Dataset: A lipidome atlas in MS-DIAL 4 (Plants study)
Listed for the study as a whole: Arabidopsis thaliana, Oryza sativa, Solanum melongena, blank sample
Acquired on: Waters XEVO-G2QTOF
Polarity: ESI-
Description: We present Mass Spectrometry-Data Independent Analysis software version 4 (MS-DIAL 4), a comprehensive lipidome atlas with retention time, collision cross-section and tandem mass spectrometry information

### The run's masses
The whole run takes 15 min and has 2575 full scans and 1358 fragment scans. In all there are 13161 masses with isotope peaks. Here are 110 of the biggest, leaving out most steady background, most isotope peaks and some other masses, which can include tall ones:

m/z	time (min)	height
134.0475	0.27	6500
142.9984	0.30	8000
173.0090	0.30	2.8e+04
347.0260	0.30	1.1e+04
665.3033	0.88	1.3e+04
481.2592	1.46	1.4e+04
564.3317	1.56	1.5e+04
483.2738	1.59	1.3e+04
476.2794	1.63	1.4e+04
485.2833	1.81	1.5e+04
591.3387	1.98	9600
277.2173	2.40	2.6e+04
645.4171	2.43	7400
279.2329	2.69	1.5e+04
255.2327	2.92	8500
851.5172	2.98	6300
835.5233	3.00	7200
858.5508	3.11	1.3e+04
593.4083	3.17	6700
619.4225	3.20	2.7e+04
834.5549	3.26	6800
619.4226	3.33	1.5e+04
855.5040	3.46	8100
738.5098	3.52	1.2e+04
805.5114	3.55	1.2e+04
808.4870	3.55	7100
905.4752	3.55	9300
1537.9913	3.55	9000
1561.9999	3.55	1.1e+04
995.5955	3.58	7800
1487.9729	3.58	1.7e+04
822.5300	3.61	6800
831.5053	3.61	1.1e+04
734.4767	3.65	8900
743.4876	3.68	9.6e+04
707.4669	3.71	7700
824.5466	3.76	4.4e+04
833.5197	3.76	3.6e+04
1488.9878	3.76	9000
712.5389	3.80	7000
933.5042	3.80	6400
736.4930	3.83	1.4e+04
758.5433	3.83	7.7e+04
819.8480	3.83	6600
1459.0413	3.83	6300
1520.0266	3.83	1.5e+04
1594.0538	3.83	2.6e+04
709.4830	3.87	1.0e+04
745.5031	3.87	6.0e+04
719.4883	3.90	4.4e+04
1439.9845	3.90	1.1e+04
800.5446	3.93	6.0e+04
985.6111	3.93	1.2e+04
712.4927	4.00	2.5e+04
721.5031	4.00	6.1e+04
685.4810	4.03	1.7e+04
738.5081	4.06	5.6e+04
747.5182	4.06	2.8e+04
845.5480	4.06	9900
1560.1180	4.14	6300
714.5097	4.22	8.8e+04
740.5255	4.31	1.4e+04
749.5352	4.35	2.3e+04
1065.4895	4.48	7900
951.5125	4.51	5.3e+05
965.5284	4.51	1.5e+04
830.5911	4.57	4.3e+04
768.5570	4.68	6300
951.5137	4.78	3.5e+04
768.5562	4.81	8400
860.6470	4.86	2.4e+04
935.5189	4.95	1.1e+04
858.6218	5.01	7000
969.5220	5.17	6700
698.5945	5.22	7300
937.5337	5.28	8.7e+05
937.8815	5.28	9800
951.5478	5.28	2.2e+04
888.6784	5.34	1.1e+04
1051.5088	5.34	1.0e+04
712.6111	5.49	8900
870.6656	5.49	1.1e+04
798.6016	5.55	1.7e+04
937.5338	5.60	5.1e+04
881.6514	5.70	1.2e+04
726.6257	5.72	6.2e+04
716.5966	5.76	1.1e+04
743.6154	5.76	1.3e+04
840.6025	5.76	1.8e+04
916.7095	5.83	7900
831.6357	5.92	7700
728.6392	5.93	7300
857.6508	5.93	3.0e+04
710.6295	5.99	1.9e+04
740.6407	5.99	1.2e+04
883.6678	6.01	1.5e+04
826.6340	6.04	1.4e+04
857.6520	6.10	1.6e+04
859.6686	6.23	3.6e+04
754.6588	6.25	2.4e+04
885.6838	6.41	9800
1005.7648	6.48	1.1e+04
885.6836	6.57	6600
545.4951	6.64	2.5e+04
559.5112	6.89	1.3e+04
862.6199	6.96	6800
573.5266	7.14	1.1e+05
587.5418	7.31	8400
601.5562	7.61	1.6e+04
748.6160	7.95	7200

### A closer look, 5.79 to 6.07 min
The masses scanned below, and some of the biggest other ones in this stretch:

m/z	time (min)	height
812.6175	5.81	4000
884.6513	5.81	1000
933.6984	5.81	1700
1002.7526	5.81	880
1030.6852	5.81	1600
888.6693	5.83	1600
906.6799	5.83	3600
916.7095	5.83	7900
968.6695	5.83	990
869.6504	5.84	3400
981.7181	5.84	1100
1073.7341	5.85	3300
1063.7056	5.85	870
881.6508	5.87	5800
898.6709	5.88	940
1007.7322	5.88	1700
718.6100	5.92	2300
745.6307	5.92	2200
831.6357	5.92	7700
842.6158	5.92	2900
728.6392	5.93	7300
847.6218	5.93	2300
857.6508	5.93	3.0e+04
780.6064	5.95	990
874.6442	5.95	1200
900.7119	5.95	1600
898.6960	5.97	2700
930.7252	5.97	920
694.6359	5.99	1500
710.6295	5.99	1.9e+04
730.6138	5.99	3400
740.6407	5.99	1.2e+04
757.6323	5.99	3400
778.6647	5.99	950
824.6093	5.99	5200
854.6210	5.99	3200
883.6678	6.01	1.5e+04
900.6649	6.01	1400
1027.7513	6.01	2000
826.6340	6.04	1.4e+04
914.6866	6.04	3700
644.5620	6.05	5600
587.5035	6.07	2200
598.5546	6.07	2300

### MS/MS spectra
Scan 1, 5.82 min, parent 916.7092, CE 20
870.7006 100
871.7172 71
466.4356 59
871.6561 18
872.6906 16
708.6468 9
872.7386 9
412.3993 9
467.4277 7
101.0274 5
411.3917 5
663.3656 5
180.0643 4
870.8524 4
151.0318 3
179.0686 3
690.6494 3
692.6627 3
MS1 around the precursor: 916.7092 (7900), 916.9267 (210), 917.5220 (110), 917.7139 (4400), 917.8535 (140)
The ion is C51H98NO12-. A better scan would help confirm this. Estimated probability 0.97.
Fragment ions: 467.4277 = C33H55O-; 708.6468 = C44H86NO5-; 870.7006 = C50H96NO10- loss of CH2O2; 871.6561 = C49H91O12- loss of C2H7N

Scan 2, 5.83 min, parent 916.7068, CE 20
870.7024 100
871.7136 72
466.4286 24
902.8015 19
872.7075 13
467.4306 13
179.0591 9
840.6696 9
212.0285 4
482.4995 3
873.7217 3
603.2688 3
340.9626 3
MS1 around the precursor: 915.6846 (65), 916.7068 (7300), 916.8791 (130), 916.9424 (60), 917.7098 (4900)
The ion is C51H98NO12-. Estimated probability 1.00. Class: Sphingolipids.
Fragment ions: 466.4286 = C29H56NO3-; 870.7024 = C50H96NO10- loss of CH2O2

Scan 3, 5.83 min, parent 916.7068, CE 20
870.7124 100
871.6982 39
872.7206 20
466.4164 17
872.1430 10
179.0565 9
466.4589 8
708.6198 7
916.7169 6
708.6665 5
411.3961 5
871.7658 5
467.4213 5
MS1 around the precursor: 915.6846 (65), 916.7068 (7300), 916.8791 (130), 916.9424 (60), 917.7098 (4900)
The ion is C51H98NO12-. A better scan would help confirm this.

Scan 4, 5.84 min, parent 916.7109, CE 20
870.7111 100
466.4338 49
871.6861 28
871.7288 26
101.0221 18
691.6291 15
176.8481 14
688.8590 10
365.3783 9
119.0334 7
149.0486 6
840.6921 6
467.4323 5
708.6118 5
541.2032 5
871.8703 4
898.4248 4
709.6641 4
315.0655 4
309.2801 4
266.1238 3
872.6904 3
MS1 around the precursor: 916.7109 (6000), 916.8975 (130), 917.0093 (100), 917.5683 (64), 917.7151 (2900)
Tentative composition C51H98NO12-.

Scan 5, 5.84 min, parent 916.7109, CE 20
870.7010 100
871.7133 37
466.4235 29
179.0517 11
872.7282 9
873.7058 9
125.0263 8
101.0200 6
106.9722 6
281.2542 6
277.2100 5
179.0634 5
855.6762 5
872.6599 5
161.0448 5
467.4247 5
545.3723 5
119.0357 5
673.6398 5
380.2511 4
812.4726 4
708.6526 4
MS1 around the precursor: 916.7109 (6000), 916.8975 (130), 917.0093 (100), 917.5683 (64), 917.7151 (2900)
The ion is C51H98NO12-. Estimated probability 1.00. Class: Sphingolipids.
Fragment ions: 119.0357 = C4H7O4-; 161.0448 = C6H9O5-; 466.4235 = C29H56NO3-; 545.3723 = C29H53O9-; 870.7010 = C50H96NO10- loss of CH2O2; 873.7058 = C50H97O11- loss of HNCO

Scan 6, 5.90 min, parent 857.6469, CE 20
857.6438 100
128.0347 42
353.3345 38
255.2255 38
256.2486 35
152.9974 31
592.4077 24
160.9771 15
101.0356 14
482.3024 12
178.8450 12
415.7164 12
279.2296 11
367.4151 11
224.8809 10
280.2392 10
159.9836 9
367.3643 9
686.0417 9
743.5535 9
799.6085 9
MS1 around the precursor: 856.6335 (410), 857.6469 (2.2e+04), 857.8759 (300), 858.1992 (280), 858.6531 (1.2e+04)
No confident formula. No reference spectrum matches.

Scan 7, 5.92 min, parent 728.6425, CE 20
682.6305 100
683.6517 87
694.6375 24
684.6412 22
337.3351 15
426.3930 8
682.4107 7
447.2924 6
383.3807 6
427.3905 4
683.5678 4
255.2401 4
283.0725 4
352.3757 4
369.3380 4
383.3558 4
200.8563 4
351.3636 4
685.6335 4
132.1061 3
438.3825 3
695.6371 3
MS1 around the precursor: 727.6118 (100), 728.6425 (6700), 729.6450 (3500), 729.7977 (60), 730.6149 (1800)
The ion is C43H86NO7-. A better scan would help confirm this.

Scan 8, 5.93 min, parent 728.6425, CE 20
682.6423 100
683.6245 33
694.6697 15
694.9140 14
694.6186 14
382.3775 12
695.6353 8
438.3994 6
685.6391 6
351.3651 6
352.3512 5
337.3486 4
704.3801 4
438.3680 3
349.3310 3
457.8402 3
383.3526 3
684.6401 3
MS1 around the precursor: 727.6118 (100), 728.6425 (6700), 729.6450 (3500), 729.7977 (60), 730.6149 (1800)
The ion is C43H86NO7-. A better scan would help confirm this.

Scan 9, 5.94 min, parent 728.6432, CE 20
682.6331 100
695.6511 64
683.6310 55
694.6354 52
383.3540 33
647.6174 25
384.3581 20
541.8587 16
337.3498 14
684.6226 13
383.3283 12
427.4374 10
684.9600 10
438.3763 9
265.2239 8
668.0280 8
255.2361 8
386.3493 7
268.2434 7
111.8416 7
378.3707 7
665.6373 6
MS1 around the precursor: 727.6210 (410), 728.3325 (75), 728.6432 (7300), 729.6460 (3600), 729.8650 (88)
Tentative composition C43H86NO7-. A better scan would help confirm this.

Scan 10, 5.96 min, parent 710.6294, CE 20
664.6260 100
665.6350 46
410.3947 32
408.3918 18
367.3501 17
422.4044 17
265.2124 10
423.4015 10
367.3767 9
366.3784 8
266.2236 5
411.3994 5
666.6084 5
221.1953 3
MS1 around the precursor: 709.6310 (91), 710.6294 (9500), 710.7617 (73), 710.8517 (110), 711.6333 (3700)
The ion is C43H84NO6-. A better scan would help confirm this. Estimated probability 0.97.
Fragment ions: 664.6260 = C42H82NO4- loss of CH2O2

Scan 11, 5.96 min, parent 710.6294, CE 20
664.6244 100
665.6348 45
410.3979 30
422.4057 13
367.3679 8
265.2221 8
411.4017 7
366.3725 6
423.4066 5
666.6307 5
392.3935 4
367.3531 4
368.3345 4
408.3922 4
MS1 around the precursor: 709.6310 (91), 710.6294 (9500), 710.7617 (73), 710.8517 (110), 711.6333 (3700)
The ion is C43H84NO6-. Estimated probability 1.00. Class: Sphingolipids.
Fragment ions: 366.3725 = C24H48NO-; 410.3979 = C26H52NO2-; 664.6244 = C42H82NO4- loss of CH2O2

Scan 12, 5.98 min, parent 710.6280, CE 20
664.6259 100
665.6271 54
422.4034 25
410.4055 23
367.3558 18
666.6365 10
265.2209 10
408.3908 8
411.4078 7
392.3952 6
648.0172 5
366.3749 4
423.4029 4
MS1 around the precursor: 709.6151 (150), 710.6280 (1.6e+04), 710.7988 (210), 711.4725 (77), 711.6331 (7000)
The ion is C43H84NO6-. A better scan would help confirm this. Estimated probability 0.97.
Fragment ions: 366.3749 = C24H48NO-; 367.3558 = C24H47O2-; 664.6259 = C42H82NO4- loss of CH2O2; 666.6365 = C42H84NO4- loss of CO2

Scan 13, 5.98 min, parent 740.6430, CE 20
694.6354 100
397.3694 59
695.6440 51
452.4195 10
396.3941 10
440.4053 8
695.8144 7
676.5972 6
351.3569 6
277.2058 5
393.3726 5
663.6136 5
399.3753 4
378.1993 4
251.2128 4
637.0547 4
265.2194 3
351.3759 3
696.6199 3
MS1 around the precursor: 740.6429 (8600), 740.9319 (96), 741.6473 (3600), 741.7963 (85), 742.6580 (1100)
The ion is C44H86NO7-. Estimated probability 0.98. Class: Sphingolipids.
Fragment ions: 393.3726 = C26H49O2-; 397.3694 = C25H49O3-; 694.6354 = C43H84NO5- loss of CH2O2

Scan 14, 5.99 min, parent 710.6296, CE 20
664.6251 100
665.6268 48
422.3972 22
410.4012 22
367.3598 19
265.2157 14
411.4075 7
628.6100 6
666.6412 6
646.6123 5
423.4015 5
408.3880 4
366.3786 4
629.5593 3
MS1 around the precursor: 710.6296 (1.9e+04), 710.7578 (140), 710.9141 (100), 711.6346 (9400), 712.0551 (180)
The ion is C43H84NO6-. Estimated probability 1.00. Class: Sphingolipids.
Fragment ions: 265.2157 = C17H29O2-; 367.3598 = C24H47O2-; 410.4012 = C26H52NO2-; 646.6123 = C42H80NO3- loss of CH2O2 + H2O; 664.6251 = C42H82NO4- loss of CH2O2; 666.6412 = C42H84NO4- loss of CO2

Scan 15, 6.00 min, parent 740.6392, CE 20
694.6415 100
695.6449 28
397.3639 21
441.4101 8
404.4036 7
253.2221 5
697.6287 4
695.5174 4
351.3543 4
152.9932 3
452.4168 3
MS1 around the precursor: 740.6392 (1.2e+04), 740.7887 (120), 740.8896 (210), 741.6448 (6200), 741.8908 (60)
The ion is C44H86NO7-. A better scan would help confirm this.

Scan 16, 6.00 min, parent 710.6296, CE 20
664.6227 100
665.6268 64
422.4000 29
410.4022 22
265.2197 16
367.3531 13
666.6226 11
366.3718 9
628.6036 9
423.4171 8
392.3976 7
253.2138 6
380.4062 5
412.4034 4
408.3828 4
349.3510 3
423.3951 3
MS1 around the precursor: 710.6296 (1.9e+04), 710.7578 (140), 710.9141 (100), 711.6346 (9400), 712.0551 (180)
The ion is C43H84NO6-. A better scan would help confirm this. Estimated probability 0.97.
Fragment ions: 366.3718 = C24H48NO-; 408.3828 = C26H50NO2-; 410.4022 = C26H52NO2-; 422.4000 = C27H52NO2-; 628.6036 = C42H78NO2-; 664.6227 = C42H82NO4- loss of CH2O2

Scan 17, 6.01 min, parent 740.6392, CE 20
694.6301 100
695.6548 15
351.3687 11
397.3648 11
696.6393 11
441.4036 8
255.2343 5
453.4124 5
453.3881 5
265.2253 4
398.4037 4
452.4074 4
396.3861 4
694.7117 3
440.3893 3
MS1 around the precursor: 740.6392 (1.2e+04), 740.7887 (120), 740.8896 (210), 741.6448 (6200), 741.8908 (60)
The ion is C44H86NO7-. A better scan would help confirm this.

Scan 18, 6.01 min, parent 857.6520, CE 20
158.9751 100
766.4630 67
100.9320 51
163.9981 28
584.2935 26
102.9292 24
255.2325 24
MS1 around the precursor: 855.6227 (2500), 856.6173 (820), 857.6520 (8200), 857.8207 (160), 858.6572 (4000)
Tentative composition C52H89O9-. Much of the strong signal is not assigned to this ion.

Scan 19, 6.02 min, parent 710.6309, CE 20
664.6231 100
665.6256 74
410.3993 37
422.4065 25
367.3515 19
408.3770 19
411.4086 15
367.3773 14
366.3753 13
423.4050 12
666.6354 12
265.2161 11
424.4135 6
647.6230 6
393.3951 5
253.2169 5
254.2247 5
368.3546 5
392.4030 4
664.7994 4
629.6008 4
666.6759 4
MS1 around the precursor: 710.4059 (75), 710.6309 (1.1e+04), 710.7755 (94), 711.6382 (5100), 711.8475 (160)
The ion is C43H84NO6-. Estimated probability 1.00. Class: Sphingolipids.
Fragment ions: 253.2169 = C16H29O2-; 265.2161 = C17H29O2-; 366.3753 = C24H48NO-; 410.3993 = C26H52NO2-; 664.6231 = C42H82NO4- loss of CH2O2

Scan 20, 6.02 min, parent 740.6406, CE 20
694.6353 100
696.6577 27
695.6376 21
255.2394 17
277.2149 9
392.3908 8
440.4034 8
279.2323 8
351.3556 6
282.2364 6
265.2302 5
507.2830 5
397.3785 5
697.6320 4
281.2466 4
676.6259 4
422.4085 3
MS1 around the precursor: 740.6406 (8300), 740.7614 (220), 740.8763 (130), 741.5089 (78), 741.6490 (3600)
The ion is C44H86NO7-. A better scan would help confirm this. Estimated probability 0.97.
Fragment ions: 279.2323 = C18H31O2-; 392.3908 = C26H50NO-; 694.6353 = C43H84NO5- loss of CH2O2

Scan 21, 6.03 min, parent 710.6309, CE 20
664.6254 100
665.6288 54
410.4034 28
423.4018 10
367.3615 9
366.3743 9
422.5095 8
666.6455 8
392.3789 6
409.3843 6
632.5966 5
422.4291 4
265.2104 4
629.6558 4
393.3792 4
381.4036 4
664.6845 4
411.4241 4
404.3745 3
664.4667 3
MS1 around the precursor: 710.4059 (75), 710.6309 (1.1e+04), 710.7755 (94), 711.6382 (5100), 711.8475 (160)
The ion is C43H84NO6-. A better scan would help confirm this. Estimated probability 0.97.
Fragment ions: 366.3743 = C24H48NO-; 632.5966 = C41H78NO3- loss of C2H6O3; 664.6254 = C42H82NO4- loss of CH2O2

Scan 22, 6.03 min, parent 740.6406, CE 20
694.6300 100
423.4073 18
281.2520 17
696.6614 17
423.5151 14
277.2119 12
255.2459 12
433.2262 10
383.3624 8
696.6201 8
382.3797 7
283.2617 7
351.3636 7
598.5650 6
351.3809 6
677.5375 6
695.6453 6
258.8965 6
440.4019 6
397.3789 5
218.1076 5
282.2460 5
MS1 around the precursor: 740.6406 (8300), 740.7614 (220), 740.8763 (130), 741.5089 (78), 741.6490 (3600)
The ion is C44H86NO7-. A better scan would help confirm this.

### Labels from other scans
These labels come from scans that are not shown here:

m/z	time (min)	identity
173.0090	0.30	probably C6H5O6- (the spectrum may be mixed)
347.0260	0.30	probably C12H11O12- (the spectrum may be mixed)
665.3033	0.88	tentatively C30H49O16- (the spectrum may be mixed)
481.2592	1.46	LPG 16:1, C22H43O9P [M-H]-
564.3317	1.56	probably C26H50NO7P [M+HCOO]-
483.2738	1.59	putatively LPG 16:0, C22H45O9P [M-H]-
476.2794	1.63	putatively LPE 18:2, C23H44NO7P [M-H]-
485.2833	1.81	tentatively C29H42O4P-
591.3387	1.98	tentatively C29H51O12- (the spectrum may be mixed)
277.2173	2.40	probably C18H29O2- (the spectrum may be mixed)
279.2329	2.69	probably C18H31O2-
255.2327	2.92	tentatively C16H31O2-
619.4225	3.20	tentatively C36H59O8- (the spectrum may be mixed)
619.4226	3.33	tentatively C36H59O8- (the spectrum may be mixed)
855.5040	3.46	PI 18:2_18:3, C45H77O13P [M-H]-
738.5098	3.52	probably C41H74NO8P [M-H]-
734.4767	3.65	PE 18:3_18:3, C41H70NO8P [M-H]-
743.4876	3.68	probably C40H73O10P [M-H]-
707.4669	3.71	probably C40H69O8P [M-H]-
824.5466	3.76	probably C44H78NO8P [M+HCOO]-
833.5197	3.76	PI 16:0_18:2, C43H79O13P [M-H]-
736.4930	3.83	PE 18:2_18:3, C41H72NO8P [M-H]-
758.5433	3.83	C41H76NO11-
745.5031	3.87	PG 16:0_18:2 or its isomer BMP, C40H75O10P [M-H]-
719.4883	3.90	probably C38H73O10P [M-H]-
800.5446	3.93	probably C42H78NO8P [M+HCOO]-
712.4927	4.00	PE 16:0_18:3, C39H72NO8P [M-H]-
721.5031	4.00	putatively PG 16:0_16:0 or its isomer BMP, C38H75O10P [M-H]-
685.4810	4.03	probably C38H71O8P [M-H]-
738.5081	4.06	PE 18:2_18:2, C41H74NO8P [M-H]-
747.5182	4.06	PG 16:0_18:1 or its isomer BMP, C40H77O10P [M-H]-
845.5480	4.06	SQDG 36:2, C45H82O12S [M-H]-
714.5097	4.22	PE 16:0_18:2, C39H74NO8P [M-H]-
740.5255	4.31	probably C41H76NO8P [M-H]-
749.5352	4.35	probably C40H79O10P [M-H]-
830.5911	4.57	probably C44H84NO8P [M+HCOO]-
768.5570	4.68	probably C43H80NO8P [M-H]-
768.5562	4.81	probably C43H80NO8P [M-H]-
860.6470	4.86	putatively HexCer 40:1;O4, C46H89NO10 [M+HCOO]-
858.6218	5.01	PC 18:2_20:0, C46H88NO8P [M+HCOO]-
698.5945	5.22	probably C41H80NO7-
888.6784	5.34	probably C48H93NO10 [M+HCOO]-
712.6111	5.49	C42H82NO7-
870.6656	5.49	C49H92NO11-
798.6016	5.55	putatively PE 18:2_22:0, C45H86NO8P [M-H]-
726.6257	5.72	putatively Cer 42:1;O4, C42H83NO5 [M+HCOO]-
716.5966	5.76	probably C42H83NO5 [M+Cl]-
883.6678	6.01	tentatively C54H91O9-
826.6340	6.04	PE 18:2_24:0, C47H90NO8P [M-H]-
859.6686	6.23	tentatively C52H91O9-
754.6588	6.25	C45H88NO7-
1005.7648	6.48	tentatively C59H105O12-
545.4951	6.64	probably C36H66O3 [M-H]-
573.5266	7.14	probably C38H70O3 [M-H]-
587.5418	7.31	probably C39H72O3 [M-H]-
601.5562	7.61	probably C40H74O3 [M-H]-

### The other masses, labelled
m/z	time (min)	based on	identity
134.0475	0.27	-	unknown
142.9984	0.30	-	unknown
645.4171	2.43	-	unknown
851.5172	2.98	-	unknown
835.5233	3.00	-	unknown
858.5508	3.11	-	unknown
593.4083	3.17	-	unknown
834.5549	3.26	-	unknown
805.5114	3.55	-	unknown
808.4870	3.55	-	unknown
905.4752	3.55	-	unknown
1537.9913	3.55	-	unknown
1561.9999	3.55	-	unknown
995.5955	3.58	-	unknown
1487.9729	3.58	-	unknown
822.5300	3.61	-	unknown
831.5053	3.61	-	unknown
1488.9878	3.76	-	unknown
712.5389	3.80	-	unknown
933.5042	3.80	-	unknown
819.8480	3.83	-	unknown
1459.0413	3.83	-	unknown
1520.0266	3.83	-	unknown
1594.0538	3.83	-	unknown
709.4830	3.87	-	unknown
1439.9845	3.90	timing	probably [2M-H]- of the molecule that gives 719.4883 (C38H73O10P)
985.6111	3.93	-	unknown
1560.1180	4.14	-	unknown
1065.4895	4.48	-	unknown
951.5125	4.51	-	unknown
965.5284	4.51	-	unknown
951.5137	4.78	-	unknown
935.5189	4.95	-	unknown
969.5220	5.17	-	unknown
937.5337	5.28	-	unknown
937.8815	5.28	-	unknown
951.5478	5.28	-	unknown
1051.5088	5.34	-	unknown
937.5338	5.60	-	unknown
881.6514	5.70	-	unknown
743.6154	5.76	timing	probably [M+NO3]- of the molecule that gives 716.5966 (C42H83NO5)
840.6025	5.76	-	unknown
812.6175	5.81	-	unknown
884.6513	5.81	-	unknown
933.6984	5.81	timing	probably [M+NO3]- of the molecule that gives 916.7095 (C50H97NO10)
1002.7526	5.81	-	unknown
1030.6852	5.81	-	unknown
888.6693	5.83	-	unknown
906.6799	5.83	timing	probably [M+Cl]- of the molecule that gives 916.7095 (C50H97NO10)
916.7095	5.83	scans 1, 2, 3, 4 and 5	probably C51H98NO12-, which with 906.6799 and 933.6984 fits [M+HCOO]- of C50H97NO10
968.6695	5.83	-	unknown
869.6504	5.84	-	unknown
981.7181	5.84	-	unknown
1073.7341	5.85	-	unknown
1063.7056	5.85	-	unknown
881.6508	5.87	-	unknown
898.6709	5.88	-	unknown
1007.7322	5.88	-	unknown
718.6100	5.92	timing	probably [M+Cl]- of the molecule that gives 728.6392 (C42H85NO5)
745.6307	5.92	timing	probably [M+NO3]- of the molecule that gives 728.6392 (C42H85NO5)
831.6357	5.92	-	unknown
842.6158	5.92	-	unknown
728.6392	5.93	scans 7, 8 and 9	probably C43H86NO7-, which with 718.6100 and 745.6307 fits [M+HCOO]- of C42H85NO5
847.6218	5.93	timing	probably [M+Cl]- of the molecule that gives 857.6508 (tentatively C51H88O7)
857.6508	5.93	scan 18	tentatively C52H89O9- (the spectrum may be mixed), which with 847.6218 and 874.6442 fits [M+HCOO]- of C51H88O7
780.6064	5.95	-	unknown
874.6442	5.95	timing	probably [M+NO3]- of the molecule that gives 857.6508 (tentatively C51H88O7)
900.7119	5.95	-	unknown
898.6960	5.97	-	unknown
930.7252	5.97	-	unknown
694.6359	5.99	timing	probably [M-H]- of the molecule that gives 740.6407 (C43H85NO5)
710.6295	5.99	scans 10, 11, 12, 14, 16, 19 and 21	probably C43H84NO6-
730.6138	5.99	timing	probably [M+Cl]- of the molecule that gives 740.6407 (C43H85NO5)
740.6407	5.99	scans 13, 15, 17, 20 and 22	C44H86NO7-, which with 694.6359, 730.6138 and 757.6323 fits [M+HCOO]- of C43H85NO5
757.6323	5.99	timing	probably [M+NO3]- of the molecule that gives 740.6407 (C43H85NO5)
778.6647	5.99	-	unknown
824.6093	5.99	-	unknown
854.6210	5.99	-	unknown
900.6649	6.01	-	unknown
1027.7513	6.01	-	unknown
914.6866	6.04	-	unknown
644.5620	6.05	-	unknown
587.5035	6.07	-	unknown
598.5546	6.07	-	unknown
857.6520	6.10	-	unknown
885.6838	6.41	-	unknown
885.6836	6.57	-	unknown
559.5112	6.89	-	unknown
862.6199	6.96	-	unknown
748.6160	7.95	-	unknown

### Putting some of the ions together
- At 3.90 min, 2 masses probably come from one molecule, C38H73O10P: 719.4883 [M-H]- and 1439.9845 [2M-H]-.
- At 5.76 min, 2 masses probably come from one molecule, C42H83NO5: 716.5966 [M+Cl]- and 743.6154 [M+NO3]-.
- At 5.83 min, 3 masses probably come from one molecule, C50H97NO10: 916.7095 [M+HCOO]-, 906.6799 [M+Cl]- and 933.6984 [M+NO3]-.
- At 5.93 min, 3 masses probably come from one molecule, C51H88O7: 857.6508 [M+HCOO]-, 847.6218 [M+Cl]- and 874.6442 [M+NO3]-.
- At 5.93 min, 3 masses probably come from one molecule, C42H85NO5: 728.6392 [M+HCOO]-, 718.6100 [M+Cl]- and 745.6307 [M+NO3]-.
- At 5.99 min, 4 masses probably come from one molecule, C43H85NO5: 740.6407 [M+HCOO]-, 694.6359 [M-H]-, 730.6138 [M+Cl]- and 757.6323 [M+NO3]-.